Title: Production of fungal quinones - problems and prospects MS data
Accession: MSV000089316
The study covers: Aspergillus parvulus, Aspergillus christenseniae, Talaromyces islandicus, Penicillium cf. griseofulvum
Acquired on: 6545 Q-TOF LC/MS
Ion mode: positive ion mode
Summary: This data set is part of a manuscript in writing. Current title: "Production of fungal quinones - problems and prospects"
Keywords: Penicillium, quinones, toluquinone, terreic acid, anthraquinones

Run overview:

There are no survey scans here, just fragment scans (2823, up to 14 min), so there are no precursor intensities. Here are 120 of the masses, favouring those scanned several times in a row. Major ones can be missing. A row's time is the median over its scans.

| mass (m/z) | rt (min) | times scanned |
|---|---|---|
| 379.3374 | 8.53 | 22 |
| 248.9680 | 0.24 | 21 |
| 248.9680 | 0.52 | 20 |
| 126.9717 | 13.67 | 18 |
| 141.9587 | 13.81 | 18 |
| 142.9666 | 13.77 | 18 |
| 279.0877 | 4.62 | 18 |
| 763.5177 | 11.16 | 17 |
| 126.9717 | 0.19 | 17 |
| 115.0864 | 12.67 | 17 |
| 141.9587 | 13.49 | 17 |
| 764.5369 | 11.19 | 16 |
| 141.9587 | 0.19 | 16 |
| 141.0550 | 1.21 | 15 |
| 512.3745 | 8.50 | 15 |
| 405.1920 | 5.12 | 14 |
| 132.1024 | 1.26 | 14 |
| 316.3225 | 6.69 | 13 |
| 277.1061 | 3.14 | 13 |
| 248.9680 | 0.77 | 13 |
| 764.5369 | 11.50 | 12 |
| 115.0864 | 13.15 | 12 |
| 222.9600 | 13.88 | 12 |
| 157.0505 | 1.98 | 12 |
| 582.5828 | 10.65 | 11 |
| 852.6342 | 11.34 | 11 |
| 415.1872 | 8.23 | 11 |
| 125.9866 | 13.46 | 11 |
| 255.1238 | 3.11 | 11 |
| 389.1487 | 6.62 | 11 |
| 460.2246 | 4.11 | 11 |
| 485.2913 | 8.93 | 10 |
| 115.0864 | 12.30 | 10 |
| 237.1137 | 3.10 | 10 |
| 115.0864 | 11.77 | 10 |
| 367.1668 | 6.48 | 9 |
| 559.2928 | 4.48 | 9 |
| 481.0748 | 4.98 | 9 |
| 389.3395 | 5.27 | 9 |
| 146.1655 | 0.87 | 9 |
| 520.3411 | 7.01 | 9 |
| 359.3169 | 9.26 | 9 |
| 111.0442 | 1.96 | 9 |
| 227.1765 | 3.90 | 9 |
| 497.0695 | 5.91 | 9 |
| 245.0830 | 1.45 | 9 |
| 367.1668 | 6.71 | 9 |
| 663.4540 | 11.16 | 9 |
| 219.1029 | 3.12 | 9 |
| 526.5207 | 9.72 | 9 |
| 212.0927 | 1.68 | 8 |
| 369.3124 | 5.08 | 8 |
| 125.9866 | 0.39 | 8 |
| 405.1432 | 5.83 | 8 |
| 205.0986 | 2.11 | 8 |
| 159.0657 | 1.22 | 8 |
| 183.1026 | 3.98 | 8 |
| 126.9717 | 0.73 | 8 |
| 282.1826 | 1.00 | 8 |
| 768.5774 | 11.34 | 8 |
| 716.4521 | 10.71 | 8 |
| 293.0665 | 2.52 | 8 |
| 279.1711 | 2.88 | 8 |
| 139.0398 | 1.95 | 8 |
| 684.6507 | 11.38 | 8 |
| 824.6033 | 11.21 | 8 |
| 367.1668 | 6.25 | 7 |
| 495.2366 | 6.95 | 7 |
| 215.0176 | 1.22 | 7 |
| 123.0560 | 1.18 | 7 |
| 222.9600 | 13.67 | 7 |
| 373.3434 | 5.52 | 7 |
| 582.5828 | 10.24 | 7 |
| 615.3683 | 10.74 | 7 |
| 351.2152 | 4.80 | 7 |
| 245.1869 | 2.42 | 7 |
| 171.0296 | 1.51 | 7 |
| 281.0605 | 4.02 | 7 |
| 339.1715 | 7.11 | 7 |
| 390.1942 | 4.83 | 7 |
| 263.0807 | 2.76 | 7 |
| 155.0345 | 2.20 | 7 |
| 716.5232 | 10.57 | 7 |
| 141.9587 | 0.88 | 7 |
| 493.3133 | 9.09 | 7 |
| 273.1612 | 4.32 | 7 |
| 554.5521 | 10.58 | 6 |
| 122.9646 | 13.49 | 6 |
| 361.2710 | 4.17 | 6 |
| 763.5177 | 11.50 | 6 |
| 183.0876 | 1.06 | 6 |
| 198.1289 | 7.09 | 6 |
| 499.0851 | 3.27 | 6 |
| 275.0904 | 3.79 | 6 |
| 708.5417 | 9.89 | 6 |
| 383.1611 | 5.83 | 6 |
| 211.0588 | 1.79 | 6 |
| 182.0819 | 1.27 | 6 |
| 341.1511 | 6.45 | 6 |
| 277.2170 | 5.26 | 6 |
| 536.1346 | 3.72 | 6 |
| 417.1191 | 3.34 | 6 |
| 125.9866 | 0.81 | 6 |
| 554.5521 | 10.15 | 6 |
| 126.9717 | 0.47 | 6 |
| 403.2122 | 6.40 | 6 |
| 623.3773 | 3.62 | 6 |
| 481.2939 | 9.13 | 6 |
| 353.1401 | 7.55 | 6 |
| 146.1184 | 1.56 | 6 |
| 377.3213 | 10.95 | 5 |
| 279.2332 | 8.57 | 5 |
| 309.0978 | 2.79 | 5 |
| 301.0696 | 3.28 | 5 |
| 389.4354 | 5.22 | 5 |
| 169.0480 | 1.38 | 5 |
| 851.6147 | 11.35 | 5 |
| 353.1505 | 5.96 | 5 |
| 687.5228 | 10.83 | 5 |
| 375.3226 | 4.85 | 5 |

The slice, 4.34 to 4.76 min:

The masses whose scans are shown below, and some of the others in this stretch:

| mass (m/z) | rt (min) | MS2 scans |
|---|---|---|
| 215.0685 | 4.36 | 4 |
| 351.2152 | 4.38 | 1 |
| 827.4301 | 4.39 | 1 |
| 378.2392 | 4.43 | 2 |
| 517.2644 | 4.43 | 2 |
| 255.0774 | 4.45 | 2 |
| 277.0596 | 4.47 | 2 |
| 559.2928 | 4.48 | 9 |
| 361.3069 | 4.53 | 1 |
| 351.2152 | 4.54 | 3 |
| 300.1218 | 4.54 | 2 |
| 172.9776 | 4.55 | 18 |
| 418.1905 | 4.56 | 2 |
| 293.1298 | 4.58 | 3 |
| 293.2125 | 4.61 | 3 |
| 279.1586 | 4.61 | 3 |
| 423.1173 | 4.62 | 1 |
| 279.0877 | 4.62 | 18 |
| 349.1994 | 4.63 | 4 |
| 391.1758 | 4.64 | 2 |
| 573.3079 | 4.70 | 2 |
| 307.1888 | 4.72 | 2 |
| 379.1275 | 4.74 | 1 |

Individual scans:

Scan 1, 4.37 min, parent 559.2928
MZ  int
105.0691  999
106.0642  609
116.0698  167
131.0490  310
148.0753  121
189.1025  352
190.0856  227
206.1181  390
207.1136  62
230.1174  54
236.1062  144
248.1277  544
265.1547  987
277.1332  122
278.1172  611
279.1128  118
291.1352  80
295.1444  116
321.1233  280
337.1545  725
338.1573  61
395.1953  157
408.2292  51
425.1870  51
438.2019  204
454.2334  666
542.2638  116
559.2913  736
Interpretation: Likely formula C32H38N4O5 ([M+H]+, ion C32H39N4O5+).
Candidates for C32H38N4O5 [M+H]+, with the chance of each:
  CC(C)C(NC(=O)CC(NC(=O)CC(NC(=O)CC(N)c1ccccc1)c1ccccc1)c1ccccc1)C(=O)O (in silico) 20%
  something else 80%
Peak formulas, by exact mass:
  105.0691 = C8H9+
  106.0642 = C7H8N+
  116.0698 = C5H10NO2+
  131.0490 = C9H7O+
  148.0753 = C9H10NO+
  189.1025 = C11H13N2O+
  190.0856 = C11H12NO2+
  206.1181 = C12H16NO2+
  207.1136 = C11H15N2O2+
  230.1174 = C14H16NO2+
  236.1062 = C16H14NO+
  248.1277 = C14H18NO3+
  265.1547 = C14H21N2O3+
  277.1332 = C18H17N2O+
  278.1172 = C18H16NO2+
  279.1128 = C17H15N2O2+
  542.2638 = C32H36N3O5+ (NH3 lost)
  559.2913 = C32H39N4O5+ (precursor)

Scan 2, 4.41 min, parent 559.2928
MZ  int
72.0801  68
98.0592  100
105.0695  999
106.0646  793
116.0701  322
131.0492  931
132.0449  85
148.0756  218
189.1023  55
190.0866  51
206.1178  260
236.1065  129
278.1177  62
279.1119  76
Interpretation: Best ion formula, uncertain: C32H39N4O5+.
Peak formulas, by exact mass:
  72.0801 = C4H10N+
  98.0592 = C5H8NO+
  105.0695 = C8H9+
  106.0646 = C7H8N+
  116.0701 = C5H10NO2+
  131.0492 = C9H7O+
  132.0449 = C8H6NO+
  148.0756 = C9H10NO+
  189.1023 = C11H13N2O+
  190.0866 = C11H12NO2+
  206.1178 = C12H16NO2+
  236.1065 = C16H14NO+
  278.1177 = C18H16NO2+
  279.1119 = C17H15N2O2+

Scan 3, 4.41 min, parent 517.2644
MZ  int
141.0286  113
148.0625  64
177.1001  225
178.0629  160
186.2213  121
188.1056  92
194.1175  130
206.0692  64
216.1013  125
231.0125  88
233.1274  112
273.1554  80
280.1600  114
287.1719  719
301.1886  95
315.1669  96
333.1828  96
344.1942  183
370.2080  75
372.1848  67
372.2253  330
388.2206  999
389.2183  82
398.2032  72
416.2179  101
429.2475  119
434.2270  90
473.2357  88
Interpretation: Best ion formula, uncertain: C24H38N4NaO7+.
Peak formulas, by exact mass:
  141.0286 = C5H5N2O3+
  186.2213 = C12H28N+
  194.1175 = C11H16NO2+
  216.1013 = C13H14NO2+
  280.1600 = C12H23N3NaO3+

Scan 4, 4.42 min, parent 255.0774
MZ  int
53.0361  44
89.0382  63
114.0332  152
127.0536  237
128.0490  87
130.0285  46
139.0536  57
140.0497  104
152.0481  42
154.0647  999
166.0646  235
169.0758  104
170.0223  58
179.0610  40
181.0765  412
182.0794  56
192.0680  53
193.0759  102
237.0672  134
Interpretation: Ion formula C14H11N2O3+; adduct and structure open.
Peak formulas, by exact mass:
  89.0382 = C7H5+
  127.0536 = C10H7+
  128.0490 = C9H6N+
  139.0536 = C11H7+
  140.0497 = C10H6N+
  152.0481 = C11H6N+
  154.0647 = C11H8N+
  166.0646 = C12H8N+ (C2H3NO3 lost)
  169.0758 = C11H9N2+ (C3H2O3 lost)
  179.0610 = C12H7N2+ (C2H4O3 lost)
  181.0765 = C12H9N2+ (C2H2O3 lost)
  193.0759 = C13H9N2+ (CH2O3 lost)
  237.0672 = C14H9N2O2+ (H2O lost)

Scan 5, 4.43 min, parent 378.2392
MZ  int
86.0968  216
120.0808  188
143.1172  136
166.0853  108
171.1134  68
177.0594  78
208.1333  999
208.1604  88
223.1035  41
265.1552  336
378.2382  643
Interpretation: Tentative formulas, best first: C20H32N3O4+, score 0.27. Fragments with one fitting formula: 120.0808 C8H10N+, 86.0968 C5H12N+.

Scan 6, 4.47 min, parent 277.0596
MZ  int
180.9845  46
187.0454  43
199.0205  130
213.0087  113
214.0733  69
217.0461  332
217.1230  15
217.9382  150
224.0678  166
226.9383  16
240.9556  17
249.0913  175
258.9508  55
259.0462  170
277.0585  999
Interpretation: Ion formula C14H10N2NaO3+; adduct and structure open. Another ion of the same compound would help confirm this.

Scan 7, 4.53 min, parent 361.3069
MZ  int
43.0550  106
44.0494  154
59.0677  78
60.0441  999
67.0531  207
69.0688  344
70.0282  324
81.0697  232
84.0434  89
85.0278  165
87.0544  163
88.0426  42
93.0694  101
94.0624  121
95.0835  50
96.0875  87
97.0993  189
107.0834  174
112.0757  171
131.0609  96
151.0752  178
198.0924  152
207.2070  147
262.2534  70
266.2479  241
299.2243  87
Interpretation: Best ion formula, uncertain: C19H41N2O4+. A better scan would help confirm this.
Peak formulas, by exact mass:
  43.0550 = C3H7+
  44.0494 = C2H6N+
  60.0441 = C2H6NO+
  67.0531 = C5H7+
  69.0688 = C5H9+
  70.0282 = C3H4NO+
  81.0697 = C6H9+
  84.0434 = C4H6NO+
  85.0278 = C4H5O2+
  87.0544 = C3H7N2O+
  93.0694 = C7H9+
  97.0993 = C7H13+
  112.0757 = C6H10NO+
  151.0752 = C9H11O2+
  262.2534 = C18H32N+
  266.2479 = C17H32NO+

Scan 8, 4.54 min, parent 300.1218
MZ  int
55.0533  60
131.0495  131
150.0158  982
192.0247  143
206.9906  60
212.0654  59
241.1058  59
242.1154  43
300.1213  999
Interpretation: Likely formula C15H19NO4 ([M+Na]+, ion C15H19NNaO4+).
Peak formulas, by exact mass:
  55.0533 = C4H7+
  131.0495 = C9H7O+
  150.0158 = C5H5NNaO3+
  192.0247 = C7H7NNaO4+
  212.0654 = C11H11NNaO2+ (C4H8O2 lost)
  300.1213 = C15H19NNaO4+ (precursor)

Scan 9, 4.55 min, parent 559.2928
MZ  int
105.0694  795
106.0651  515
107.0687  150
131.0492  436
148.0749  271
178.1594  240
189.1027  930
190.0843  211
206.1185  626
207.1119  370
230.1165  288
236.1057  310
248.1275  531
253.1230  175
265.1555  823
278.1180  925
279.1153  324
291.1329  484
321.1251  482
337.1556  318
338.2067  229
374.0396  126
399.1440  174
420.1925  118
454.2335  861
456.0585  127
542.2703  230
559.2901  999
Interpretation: Likely formula C32H38N4O5 ([M+H]+, ion C32H39N4O5+).
Candidates for C32H38N4O5 [M+H]+, with the chance of each:
  CC(C)C(NC(=O)CC(NC(=O)CC(NC(=O)CC(N)c1ccccc1)c1ccccc1)c1ccccc1)C(=O)O (in silico) 20%
  something else 80%
Peak formulas, by exact mass:
  105.0694 = C8H9+
  106.0651 = C7H8N+
  131.0492 = C9H7O+
  148.0749 = C9H10NO+
  178.1594 = C12H20N+
  189.1027 = C11H13N2O+
  206.1185 = C12H16NO2+
  207.1119 = C11H15N2O2+
  230.1165 = C14H16NO2+
  236.1057 = C16H14NO+
  248.1275 = C14H18NO3+
  253.1230 = C17H17O2+
  278.1180 = C18H16NO2+
  279.1153 = C22H15+
  291.1329 = C15H19N2O4+
  338.2067 = C17H28N3O4+
  399.1440 = C23H19N4O3+
  559.2901 = C32H39N4O5+ (precursor)

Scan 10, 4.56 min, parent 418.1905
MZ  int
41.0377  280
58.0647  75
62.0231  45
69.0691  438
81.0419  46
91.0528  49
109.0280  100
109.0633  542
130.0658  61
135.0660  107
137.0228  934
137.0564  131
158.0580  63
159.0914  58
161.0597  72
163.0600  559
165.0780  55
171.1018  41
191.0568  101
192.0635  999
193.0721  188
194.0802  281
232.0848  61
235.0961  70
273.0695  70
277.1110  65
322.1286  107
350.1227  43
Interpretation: [M+H]+ of C23H23N5O3, probably C=CC(C)(C)C12CC3C(=O)NC(=Cc4c[nH]cn4)C(=O)N3C1N(C=O)c1ccccc12. Likely class: Indoles and derivatives.
Candidates for C23H23N5O3 [M+H]+, with the chance of each:
  C=CC(C)(C)C12CC3C(=O)NC(=Cc4c[nH]cn4)C(=O)N3C1N(C=O)c1ccccc12 73%
  something else 27%
Peak formulas, by exact mass:
  41.0377 = C3H5+
  58.0647 = C3H8N+
  62.0231 = CH4NO2+
  69.0691 = C5H9+
  91.0528 = C7H7+
  109.0280 = C6H5O2+
  109.0633 = C7H9O+
  130.0658 = C9H8N+
  135.0660 = C6H7N4+
  137.0228 = C7H5O3+
  159.0914 = C10H11N2+
  161.0597 = C10H9O2+
  163.0600 = C7H7N4O+
  171.1018 = C9H15O3+
  193.0721 = C8H9N4O2+
  194.0802 = C10H12NO3+
  232.0848 = C15H10N3+
  235.0961 = C14H11N4+
  322.1286 = C17H16N5O2+ (C6H8O lost)
  350.1227 = C18H16N5O3+ (C5H8 lost)

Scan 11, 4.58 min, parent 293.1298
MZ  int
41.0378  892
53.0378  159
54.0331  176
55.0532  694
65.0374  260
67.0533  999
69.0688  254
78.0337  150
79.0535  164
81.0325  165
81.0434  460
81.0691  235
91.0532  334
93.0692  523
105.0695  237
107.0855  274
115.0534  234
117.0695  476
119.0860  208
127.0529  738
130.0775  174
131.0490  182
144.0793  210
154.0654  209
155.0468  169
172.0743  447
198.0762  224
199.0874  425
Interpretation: Best ion formula, uncertain: C18H17N2O2+.
Candidates for C18H16N2O2 [M+H]+, with the chance of each:
  4-({5-[(4-hydroxyphenyl)methyl]pyrazin-2-yl}methyl)phenol, Oc1ccc(Cc2cnc(Cc3ccc(O)cc3)cn2)cc1 40%
  something else 60%
Peak formulas, by exact mass:
  41.0378 = C3H5+
  53.0378 = C4H5+
  54.0331 = C3H4N+
  55.0532 = C4H7+
  65.0374 = C5H5+
  67.0533 = C5H7+
  69.0688 = C5H9+
  78.0337 = C5H4N+
  79.0535 = C6H7+
  81.0325 = C5H5O+
  81.0434 = C4H5N2+
  81.0691 = C6H9+
  91.0532 = C7H7+
  93.0692 = C7H9+
  105.0695 = C8H9+
  107.0855 = C8H11+
  115.0534 = C9H7+
  117.0695 = C9H9+
  119.0860 = C9H11+
  127.0529 = C10H7+
  131.0490 = C9H7O+
  144.0793 = C10H10N+
  154.0654 = C11H8N+
  172.0743 = C11H10NO+
  199.0874 = C12H11N2O+ (C6H6O lost)

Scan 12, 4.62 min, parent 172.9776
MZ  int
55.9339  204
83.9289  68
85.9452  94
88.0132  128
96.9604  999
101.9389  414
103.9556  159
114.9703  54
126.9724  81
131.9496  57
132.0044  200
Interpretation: Reads as inorganic or metal-containing ion.

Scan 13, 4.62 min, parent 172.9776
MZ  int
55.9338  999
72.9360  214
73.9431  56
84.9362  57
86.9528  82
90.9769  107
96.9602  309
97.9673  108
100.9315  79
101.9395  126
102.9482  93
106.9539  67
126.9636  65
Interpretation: Reads as inorganic or metal-containing ion.

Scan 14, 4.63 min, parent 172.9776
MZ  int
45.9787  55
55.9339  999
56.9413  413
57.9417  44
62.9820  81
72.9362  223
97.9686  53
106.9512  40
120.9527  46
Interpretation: Reads as inorganic or metal-containing ion.

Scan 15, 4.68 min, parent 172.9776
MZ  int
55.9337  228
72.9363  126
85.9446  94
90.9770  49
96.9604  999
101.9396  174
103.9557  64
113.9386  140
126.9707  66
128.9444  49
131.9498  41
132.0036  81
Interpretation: Reads as inorganic or metal-containing ion.

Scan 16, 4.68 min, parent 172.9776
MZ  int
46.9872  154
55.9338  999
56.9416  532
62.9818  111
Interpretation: Reads as inorganic or metal-containing ion.

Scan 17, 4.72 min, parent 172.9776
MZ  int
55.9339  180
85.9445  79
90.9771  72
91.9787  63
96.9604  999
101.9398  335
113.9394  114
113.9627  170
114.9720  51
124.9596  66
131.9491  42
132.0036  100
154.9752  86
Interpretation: Reads as inorganic or metal-containing ion.

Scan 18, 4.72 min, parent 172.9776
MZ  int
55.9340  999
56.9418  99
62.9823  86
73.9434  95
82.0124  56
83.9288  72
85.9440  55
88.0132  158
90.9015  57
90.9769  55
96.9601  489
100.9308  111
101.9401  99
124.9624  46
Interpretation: Reads as inorganic or metal-containing ion.

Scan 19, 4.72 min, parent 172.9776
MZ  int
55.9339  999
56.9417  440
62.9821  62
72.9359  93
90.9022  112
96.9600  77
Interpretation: Reads as inorganic or metal-containing ion.

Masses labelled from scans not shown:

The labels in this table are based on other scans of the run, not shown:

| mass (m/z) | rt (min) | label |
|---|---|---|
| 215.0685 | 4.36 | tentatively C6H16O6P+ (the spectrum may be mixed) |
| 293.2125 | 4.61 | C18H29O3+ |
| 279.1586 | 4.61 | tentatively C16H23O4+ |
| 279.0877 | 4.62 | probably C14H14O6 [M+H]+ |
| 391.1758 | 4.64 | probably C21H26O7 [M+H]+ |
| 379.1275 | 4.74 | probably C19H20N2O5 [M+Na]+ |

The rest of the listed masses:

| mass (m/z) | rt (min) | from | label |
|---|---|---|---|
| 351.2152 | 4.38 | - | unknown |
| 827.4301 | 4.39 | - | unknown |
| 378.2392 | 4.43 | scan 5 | unknown |
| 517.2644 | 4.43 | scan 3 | tentatively C24H38N4NaO7+ |
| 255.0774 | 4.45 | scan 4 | C14H11N2O3+ |
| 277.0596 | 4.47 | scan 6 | probably C14H10N2NaO3+ |
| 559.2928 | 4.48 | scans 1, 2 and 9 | probably C32H38N4O5 [M+H]+ |
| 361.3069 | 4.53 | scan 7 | tentatively C19H41N2O4+ |
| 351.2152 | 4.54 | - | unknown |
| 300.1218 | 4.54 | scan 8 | probably C15H19NO4 [M+Na]+ |
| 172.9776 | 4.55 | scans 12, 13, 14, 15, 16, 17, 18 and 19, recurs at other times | probably an inorganic or metal-containing ion (perhaps background, or a peak's tail) |
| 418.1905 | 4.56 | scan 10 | likely C=CC(C)(C)C12CC3C(=O)NC(=Cc4c[nH]cn4)C(=O)N3C1N(C=O)c1ccccc12, C23H23N5O3 [M+H]+ |
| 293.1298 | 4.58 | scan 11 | tentatively C18H17N2O2+ |
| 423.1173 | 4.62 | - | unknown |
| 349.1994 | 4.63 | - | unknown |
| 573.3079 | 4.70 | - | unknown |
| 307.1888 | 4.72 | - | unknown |